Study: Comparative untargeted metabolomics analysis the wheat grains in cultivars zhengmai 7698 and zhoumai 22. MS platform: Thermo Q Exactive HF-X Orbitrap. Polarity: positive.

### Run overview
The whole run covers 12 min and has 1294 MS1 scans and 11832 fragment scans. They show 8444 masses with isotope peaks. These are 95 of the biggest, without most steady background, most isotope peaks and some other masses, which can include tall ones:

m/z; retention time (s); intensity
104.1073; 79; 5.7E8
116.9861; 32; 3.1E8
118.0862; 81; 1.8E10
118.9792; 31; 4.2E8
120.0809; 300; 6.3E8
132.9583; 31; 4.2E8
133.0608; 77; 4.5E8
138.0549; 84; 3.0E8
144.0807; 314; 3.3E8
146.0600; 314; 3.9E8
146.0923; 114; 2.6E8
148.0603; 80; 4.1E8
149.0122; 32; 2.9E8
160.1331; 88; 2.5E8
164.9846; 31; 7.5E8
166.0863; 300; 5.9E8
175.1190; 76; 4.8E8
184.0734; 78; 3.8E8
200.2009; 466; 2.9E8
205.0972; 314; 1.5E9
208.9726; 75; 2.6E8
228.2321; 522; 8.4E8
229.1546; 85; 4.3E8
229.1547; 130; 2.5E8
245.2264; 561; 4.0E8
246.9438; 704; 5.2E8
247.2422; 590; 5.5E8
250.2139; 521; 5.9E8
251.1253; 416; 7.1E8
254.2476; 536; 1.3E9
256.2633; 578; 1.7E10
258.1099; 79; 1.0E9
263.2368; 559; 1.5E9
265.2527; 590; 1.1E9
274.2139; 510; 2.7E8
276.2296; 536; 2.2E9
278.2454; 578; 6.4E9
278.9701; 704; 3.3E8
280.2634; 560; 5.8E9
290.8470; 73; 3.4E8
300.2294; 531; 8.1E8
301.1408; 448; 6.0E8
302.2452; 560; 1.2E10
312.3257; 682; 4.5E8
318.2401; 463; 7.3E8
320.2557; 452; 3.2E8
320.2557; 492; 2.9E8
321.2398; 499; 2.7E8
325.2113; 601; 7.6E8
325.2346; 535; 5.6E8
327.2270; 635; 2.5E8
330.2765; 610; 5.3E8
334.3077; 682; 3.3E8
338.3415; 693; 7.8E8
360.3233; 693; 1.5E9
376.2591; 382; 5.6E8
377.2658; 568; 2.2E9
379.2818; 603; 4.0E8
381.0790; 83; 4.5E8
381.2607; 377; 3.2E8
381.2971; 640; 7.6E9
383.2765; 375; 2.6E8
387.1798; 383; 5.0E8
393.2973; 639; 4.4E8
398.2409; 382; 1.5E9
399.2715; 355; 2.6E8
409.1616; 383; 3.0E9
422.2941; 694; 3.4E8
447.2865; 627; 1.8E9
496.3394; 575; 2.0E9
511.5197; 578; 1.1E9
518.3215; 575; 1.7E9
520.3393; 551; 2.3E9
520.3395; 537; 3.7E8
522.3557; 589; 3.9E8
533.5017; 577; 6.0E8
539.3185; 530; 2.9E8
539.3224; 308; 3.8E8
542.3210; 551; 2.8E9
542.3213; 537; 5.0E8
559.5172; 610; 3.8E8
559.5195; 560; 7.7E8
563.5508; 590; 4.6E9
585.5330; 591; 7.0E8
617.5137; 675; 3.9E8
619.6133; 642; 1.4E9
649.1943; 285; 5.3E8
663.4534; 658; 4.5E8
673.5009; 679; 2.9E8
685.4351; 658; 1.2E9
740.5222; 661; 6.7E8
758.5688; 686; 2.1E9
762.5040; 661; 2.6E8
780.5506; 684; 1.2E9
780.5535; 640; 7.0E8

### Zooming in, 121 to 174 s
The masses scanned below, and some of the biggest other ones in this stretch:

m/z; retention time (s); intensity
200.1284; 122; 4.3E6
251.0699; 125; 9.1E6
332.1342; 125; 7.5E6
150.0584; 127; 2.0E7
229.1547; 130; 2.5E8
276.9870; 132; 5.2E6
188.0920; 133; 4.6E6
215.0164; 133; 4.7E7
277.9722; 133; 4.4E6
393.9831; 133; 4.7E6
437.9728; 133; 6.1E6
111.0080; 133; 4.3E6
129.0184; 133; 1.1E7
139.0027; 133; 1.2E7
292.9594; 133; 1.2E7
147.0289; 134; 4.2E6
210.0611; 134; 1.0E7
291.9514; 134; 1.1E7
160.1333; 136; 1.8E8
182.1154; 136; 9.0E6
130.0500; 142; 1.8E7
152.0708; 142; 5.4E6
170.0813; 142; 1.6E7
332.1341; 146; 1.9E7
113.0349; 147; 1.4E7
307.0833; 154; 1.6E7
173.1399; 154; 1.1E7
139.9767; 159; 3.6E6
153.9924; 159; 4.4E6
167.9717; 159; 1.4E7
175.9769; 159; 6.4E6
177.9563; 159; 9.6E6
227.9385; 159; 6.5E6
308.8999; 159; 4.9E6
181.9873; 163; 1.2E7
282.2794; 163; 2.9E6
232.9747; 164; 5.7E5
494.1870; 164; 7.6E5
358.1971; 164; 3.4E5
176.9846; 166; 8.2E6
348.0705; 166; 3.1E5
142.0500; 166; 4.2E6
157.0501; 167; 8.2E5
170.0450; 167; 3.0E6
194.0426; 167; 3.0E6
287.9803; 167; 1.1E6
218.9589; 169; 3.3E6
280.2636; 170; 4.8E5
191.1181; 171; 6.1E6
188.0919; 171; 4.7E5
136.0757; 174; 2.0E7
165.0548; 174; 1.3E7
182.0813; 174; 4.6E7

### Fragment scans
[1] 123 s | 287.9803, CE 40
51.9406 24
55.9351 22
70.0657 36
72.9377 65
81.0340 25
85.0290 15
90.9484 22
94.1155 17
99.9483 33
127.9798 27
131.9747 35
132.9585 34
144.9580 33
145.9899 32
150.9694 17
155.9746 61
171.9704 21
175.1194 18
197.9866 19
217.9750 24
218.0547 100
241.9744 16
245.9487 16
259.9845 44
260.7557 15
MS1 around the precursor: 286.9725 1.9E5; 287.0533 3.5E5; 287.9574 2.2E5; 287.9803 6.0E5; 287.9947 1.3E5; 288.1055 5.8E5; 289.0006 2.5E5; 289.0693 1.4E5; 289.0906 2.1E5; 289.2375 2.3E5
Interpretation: Reads as inorganic or metal-containing ion. The spectrum may be mixed.

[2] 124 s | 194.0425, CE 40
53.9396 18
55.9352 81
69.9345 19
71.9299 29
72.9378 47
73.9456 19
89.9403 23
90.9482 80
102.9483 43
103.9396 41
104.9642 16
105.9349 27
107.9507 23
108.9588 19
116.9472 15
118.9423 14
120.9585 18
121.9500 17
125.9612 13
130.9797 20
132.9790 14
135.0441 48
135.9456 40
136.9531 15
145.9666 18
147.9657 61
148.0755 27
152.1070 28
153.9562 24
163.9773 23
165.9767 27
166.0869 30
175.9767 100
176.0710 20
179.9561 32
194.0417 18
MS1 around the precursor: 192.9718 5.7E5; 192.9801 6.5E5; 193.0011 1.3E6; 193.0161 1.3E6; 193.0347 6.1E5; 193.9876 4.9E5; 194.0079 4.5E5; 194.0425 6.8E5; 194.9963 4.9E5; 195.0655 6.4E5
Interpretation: Reads as inorganic or metal-containing ion. The spectrum may be mixed.

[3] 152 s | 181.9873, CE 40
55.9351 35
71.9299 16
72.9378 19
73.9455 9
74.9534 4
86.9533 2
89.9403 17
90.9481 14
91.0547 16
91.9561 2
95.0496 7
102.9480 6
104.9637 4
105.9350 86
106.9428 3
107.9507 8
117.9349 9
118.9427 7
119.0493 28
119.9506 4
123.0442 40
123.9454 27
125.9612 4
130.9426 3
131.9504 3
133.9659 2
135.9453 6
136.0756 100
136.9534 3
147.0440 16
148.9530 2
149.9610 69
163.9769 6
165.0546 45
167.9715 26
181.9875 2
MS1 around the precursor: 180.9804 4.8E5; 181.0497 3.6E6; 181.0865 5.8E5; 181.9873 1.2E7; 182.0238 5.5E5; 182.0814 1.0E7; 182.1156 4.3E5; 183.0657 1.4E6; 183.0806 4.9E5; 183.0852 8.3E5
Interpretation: Reads as inorganic or metal-containing ion.

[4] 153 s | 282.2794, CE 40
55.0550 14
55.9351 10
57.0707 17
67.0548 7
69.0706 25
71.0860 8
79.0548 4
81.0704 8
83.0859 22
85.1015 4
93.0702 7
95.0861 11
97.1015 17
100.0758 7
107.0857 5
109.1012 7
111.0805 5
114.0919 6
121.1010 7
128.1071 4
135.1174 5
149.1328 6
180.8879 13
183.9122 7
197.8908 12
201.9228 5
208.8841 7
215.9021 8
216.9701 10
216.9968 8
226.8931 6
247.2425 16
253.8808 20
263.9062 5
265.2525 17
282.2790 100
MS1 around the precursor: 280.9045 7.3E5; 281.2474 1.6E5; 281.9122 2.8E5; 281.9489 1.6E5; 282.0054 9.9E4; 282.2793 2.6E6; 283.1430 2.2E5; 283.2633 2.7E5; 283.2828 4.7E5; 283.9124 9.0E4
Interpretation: Composition C18H36NO+; not identified further.
Peak formulas, by exact mass: 55.0550 C4H7+ | 57.0707 C4H9+ | 67.0548 C5H7+ | 69.0706 C5H9+ | 71.0860 C5H11+ | 79.0548 C6H7+ | 81.0704 C6H9+ | 83.0859 C6H11+ (loss of C12H25NO) | 85.1015 C6H13+ (loss of C12H23NO) | 93.0702 C7H9+ | 95.0861 C7H11+ (loss of C11H25NO) | 97.1015 C7H13+ (loss of C11H23NO) | 100.0758 C5H10NO+ (loss of C13H26) | 107.0857 C8H11+ | 109.1012 C8H13+ (loss of C10H23NO) | 111.0805 C7H11O+ (loss of C11H25N) | 114.0919 C6H12NO+ (loss of C12H24) | 121.1010 C9H13+ | 128.1071 C7H14NO+ (loss of C11H22) | 135.1174 C10H15+ | 149.1328 C11H17+ | 247.2425 C18H31+ (loss of H2O + NH3) | 265.2525 C18H33O+ (loss of NH3) | 282.2790 C18H36NO+ (precursor)

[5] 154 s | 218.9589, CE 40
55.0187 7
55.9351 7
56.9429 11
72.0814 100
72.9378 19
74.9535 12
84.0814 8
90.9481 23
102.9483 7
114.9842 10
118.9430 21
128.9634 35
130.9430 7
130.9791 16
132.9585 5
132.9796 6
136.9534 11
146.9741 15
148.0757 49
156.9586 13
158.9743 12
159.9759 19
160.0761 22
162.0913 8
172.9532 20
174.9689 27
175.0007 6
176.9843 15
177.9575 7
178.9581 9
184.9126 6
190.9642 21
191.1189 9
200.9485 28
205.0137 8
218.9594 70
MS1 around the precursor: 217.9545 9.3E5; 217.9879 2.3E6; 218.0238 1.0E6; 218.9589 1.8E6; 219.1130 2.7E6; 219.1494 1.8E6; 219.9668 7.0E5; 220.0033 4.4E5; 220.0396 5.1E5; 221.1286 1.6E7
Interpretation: Reads as inorganic or metal-containing ion. The spectrum may be mixed.

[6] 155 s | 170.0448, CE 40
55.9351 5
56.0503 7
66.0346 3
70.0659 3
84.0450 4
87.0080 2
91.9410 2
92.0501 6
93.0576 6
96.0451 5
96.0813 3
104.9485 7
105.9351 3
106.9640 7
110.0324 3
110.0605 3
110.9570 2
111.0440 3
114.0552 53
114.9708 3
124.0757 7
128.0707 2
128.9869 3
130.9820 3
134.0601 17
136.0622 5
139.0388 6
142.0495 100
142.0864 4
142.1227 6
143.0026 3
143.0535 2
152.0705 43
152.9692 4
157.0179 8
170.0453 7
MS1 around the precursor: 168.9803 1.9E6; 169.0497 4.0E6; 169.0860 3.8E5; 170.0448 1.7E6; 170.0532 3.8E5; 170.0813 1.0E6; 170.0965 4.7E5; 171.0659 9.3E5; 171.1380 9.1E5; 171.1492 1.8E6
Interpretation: Composition C7H8NO4+; not identified further. Possibly formed in the source.
Peak formulas, by exact mass: 56.0503 C3H6N+ (loss of C4H2O4) | 92.0501 C6H6N+ (loss of CH2O4) | 96.0451 C5H6NO+ (loss of C2H2O3) | 114.0552 C5H8NO2+ (loss of C2O2) | 142.0495 C6H8NO3+ (loss of CO) | 170.0453 C7H8NO4+ (precursor)

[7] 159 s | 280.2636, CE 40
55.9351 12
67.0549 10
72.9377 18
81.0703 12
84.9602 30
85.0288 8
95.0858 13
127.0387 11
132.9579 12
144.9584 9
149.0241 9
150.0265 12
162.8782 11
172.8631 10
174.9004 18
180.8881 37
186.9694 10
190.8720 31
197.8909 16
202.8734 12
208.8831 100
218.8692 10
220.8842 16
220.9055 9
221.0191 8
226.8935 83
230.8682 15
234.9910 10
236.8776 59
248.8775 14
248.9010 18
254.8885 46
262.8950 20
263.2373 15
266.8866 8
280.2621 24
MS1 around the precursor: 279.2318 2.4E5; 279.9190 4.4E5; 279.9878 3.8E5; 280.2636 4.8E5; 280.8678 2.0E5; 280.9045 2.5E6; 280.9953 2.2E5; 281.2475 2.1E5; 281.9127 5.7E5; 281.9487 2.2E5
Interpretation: Small ions: 95.0858 C7H11+, 81.0703 C6H9+, 67.0549 C5H7+. The spectrum may be mixed.

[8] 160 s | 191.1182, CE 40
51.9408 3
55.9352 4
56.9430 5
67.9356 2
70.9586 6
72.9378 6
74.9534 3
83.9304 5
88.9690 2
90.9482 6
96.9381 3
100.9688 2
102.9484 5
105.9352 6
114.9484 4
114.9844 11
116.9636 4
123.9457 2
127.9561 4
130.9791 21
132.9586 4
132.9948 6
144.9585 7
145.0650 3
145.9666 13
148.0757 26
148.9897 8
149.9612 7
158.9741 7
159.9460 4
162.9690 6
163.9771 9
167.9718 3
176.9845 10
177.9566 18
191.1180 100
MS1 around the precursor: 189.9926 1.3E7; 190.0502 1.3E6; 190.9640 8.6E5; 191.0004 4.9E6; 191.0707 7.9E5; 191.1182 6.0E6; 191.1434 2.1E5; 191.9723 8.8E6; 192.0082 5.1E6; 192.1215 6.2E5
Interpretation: Reads as inorganic or metal-containing ion. The spectrum may be mixed.

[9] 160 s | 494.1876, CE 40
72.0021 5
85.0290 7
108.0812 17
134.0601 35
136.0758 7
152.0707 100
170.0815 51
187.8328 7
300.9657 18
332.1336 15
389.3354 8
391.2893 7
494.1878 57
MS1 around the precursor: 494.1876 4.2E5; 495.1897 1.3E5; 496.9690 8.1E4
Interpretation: C20H32NO13+; most likely C20H31NO13 as [M+H]+. No structure assigned.
Candidates for C20H31NO13 [M+H]+, with the chance of each: 0.19 Cc1ncc(COC2OC(CO)C(OC3OC(CO)C(O)C(O)C3O)C(O)C2O)c(CO)c1O | 0.18 Cc1ncc(CO)c(COC2OC(COC3OC(CO)C(O)C(O)C3O)C(O)C(O)C2O)c1O | 0.05 Cc1ncc(COC2OC(COC3OC(CO)C(O)C(O)C3O)C(O)C(O)C2O)c(CO)c1O (in silico) | 0.03 Cc1ncc(COC2(COC3(CO)OC(CO)C(O)C3O)OC(CO)C(O)C2O)c(CO)c1O | 0.55 not listed
Peak formulas, by exact mass: 85.0290 C4H5O2+ | 108.0812 C7H10N+ | 134.0601 C8H8NO+ | 136.0758 C8H10NO+ | 152.0707 C8H10NO2+ | 170.0815 C8H12NO3+ | 332.1336 C14H22NO8+ (loss of C6H10O5) | 494.1878 C20H32NO13+ (precursor)

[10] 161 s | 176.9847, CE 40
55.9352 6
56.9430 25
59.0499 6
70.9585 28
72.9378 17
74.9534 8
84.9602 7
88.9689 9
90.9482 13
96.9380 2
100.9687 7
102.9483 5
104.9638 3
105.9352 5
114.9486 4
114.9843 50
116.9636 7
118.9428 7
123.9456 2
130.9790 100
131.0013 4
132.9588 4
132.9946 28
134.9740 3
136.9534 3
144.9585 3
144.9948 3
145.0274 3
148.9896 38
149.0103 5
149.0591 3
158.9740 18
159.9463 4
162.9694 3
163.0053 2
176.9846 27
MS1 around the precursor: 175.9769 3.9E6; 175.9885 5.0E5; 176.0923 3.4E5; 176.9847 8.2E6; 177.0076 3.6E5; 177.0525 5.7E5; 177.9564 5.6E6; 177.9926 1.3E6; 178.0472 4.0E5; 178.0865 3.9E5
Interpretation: Reads as inorganic or metal-containing ion.

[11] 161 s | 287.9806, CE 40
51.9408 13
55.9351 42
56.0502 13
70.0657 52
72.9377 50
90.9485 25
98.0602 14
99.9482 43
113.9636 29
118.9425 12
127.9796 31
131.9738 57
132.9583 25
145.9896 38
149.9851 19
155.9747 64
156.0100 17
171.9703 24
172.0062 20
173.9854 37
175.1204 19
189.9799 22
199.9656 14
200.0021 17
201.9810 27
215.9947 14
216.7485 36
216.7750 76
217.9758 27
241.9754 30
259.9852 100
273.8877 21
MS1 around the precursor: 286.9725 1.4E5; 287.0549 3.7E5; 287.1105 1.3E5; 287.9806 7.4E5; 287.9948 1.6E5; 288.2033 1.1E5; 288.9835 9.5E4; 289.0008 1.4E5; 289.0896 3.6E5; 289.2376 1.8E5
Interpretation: Reads as inorganic or metal-containing ion.

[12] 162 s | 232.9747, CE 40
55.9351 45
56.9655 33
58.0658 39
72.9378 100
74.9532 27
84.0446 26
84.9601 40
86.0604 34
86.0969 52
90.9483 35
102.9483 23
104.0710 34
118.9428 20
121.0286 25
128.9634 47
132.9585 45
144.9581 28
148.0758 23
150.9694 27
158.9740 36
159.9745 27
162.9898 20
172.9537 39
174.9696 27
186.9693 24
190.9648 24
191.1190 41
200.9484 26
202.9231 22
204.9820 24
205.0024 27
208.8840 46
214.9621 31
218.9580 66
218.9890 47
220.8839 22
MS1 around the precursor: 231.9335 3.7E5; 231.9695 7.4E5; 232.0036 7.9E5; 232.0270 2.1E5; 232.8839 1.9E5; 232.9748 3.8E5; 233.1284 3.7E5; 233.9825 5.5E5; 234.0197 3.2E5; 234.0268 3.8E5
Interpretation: Reads as inorganic or metal-containing ion. The spectrum may be mixed.

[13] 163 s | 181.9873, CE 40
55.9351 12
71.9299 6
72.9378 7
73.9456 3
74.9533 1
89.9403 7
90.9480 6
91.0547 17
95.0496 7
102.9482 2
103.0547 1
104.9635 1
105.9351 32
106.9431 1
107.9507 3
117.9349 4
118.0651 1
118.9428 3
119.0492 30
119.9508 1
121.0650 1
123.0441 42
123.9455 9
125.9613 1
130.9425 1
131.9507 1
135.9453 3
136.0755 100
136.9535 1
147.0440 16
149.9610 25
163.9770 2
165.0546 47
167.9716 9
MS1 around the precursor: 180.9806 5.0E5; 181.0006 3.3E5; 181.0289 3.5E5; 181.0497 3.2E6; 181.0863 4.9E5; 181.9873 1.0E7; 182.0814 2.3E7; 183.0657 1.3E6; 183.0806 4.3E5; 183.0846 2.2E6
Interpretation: Reads as inorganic or metal-containing ion. The spectrum may be mixed.

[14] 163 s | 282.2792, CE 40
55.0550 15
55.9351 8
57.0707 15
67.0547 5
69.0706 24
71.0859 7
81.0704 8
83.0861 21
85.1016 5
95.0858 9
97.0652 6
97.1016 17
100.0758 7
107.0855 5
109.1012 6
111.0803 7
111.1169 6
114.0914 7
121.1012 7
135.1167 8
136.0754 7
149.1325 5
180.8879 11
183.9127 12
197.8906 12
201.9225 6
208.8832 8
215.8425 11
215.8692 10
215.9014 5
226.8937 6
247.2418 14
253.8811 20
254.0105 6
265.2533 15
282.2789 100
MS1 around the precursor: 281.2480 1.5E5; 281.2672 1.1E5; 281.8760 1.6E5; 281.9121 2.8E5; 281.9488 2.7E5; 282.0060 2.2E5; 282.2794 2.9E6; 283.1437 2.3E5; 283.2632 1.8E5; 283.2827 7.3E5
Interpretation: Composition C18H36NO+; not identified further.
Peak formulas, by exact mass: 55.0550 C4H7+ | 57.0707 C4H9+ | 67.0547 C5H7+ | 69.0706 C5H9+ | 71.0859 C5H11+ | 81.0704 C6H9+ | 83.0861 C6H11+ (loss of C12H25NO) | 85.1016 C6H13+ (loss of C12H23NO) | 95.0858 C7H11+ (loss of C11H25NO) | 97.0652 C6H9O+ (loss of C12H27N) | 97.1016 C7H13+ (loss of C11H23NO) | 100.0758 C5H10NO+ (loss of C13H26) | 107.0855 C8H11+ | 109.1012 C8H13+ (loss of C10H23NO) | 111.0803 C7H11O+ (loss of C11H25N) | 111.1169 C8H15+ (loss of C10H21NO) | 114.0914 C6H12NO+ (loss of C12H24) | 121.1012 C9H13+ | 135.1167 C10H15+ | 149.1325 C11H17+ | 247.2418 C18H31+ (loss of H2O + NH3) | 265.2533 C18H33O+ (loss of NH3) | 282.2789 C18H36NO+ (precursor)

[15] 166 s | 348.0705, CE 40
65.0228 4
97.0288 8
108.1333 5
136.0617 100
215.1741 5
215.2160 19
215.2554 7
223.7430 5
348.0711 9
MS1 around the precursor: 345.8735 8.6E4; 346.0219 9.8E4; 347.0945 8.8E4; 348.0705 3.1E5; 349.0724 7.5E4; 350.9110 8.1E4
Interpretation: Tentatively adenosine 5'-monophosphate, Nc1ncnc2c1ncn2C1OC(COP(=O)(O)O)C(O)C1O (C10H14N5O7P, [M+H]+).
Candidates for C10H14N5O7P [M+H]+, with the chance of each: 0.61 adenosine 5'-monophosphate, Nc1ncnc2c1ncn2C1OC(COP(=O)(O)O)C(O)C1O | 0.05 2'-Adenylic acid, Nc1ncnc2c1ncn2C1OC(CO)C(O)C1OP(=O)(O)O | 0.03 3'-AMP, Nc1ncnc2c1ncn2C1OC(CO)C(OP(=O)(O)O)C1O | 0.31 not listed
Peak formulas, by exact mass: 97.0288 C5H5O2+ | 348.0711 C10H15N5O7P+ (precursor)

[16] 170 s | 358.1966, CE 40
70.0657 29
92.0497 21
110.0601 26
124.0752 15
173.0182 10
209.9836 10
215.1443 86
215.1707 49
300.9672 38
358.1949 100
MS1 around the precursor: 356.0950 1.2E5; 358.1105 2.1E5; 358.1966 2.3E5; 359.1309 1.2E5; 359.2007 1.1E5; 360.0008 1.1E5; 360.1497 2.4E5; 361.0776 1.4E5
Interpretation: Small ions: 110.0601 C6H8NO+, 92.0497 C6H6N+, 70.0657 C4H8N+.

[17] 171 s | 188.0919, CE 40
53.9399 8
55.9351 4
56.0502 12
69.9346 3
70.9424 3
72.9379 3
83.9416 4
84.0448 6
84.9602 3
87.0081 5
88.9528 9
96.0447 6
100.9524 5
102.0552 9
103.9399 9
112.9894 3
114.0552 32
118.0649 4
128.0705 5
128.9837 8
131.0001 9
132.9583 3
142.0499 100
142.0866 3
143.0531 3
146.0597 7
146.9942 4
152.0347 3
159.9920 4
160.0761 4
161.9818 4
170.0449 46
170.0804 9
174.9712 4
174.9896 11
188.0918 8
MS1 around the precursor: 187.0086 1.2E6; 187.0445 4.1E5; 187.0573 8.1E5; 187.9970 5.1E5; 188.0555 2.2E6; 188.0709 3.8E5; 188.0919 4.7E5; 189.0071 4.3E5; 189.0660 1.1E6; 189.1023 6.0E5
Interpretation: Composition C8H14NO4+; not identified further.
Peak formulas, by exact mass: 56.0502 C3H6N+ (loss of C5H8O4) | 84.0448 C4H6NO+ (loss of C4H8O3) | 87.0081 C3H3O3+ (loss of C5H11NO) | 96.0447 C5H6NO+ (loss of C3H8O3) | 102.0552 C4H8NO2+ (loss of C4H6O2) | 114.0552 C5H8NO2+ (loss of C3H6O2) | 128.0705 C6H10NO2+ (loss of C2H4O2) | 142.0499 C6H8NO3+ (loss of C2H6O) | 188.0918 C8H14NO4+ (precursor)

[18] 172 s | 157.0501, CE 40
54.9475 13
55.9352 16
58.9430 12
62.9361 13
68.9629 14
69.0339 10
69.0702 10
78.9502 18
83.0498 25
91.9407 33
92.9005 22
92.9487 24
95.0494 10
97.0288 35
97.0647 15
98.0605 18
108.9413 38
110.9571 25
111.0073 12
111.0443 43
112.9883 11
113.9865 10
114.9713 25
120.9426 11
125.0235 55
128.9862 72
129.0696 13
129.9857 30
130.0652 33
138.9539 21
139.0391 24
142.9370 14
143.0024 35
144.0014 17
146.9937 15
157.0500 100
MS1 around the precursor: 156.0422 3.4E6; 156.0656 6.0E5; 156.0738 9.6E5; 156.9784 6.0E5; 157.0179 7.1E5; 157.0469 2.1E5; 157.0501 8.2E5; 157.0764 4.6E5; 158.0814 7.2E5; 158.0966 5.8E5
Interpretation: Mass differences fit CH4O to 125.0235, CH2O2 to 111.0443, C2H4O2 to 97.0288, C2H2O3 to 83.0498. Small ions: 125.0235 C6H5O3+, 111.0443 C6H7O2+, 111.0073 C5H3O3+, 97.0288 C5H5O2+, 95.0494 C6H7O+, 83.0498 C5H7O+, 69.0702 C5H9+, 69.0339 C4H5O+. The spectrum may be mixed.

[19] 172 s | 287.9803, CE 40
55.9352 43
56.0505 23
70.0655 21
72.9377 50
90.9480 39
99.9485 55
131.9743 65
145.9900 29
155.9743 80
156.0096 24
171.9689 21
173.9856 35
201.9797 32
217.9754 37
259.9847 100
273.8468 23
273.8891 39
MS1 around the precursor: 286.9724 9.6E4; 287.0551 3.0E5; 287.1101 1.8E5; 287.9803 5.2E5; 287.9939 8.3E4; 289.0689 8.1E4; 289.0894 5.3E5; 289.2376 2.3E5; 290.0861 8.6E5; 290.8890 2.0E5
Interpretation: Reads as inorganic or metal-containing ion.

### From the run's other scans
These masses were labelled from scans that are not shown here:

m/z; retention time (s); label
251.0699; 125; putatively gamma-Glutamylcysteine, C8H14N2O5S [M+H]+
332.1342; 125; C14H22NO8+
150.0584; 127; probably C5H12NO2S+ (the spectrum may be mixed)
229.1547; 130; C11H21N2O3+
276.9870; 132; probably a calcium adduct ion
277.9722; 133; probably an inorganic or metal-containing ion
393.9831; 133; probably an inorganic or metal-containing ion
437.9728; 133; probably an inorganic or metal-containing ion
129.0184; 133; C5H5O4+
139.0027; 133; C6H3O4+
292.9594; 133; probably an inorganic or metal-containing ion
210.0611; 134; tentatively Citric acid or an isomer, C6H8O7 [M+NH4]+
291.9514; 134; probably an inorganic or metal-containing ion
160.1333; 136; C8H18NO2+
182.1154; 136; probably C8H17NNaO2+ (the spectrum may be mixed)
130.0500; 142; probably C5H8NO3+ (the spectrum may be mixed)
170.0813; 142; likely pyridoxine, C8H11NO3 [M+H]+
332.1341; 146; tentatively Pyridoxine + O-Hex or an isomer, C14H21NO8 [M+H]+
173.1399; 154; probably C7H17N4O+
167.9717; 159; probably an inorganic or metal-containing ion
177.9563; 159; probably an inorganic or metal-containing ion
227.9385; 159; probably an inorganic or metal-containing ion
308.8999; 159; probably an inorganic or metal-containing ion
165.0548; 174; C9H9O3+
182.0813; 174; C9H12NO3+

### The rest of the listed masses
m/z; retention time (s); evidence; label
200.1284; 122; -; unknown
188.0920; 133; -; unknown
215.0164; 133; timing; probably [M+Na]+ of the molecule that gives 210.0611 (tentatively Citric acid or an isomer)
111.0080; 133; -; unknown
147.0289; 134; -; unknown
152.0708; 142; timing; probably [M+H-H2O]+ of the molecule that gives 170.0813 (likely pyridoxine)
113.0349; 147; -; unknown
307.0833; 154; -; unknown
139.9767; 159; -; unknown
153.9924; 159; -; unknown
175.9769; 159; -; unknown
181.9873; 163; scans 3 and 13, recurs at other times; probably an inorganic or metal-containing ion (perhaps background, or a peak's tail)
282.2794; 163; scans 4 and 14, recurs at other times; C18H36NO+ (perhaps background, or a peak's tail)
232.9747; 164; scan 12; probably an inorganic or metal-containing ion
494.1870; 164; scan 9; probably C20H31NO13 [M+H]+
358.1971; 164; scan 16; unknown
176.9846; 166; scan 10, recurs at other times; probably an inorganic or metal-containing ion (perhaps background, or a peak's tail)
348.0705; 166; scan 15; tentatively adenosine 5'-monophosphate, C10H14N5O7P [M+H]+
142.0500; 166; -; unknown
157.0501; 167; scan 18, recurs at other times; unknown (perhaps background, or a peak's tail)
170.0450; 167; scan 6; probably C7H8NO4+
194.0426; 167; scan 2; probably an inorganic or metal-containing ion
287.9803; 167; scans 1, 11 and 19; probably an inorganic or metal-containing ion
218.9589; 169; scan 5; probably an inorganic or metal-containing ion
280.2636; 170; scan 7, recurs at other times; unknown (perhaps background, or a peak's tail)
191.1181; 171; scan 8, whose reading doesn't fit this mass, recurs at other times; unknown (perhaps background, or a peak's tail)
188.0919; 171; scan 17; C8H14NO4+
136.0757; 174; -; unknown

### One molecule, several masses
- At 134 s, 2 masses probably come from one molecule, tentatively Citric acid or an isomer (C6H8O7): 210.0611 [M+NH4]+ and 215.0164 [M+Na]+.
- At 142 s, 2 masses probably come from one molecule, likely pyridoxine (C8H11NO3): 170.0813 [M+H]+ and 152.0708 [M+H-H2O]+.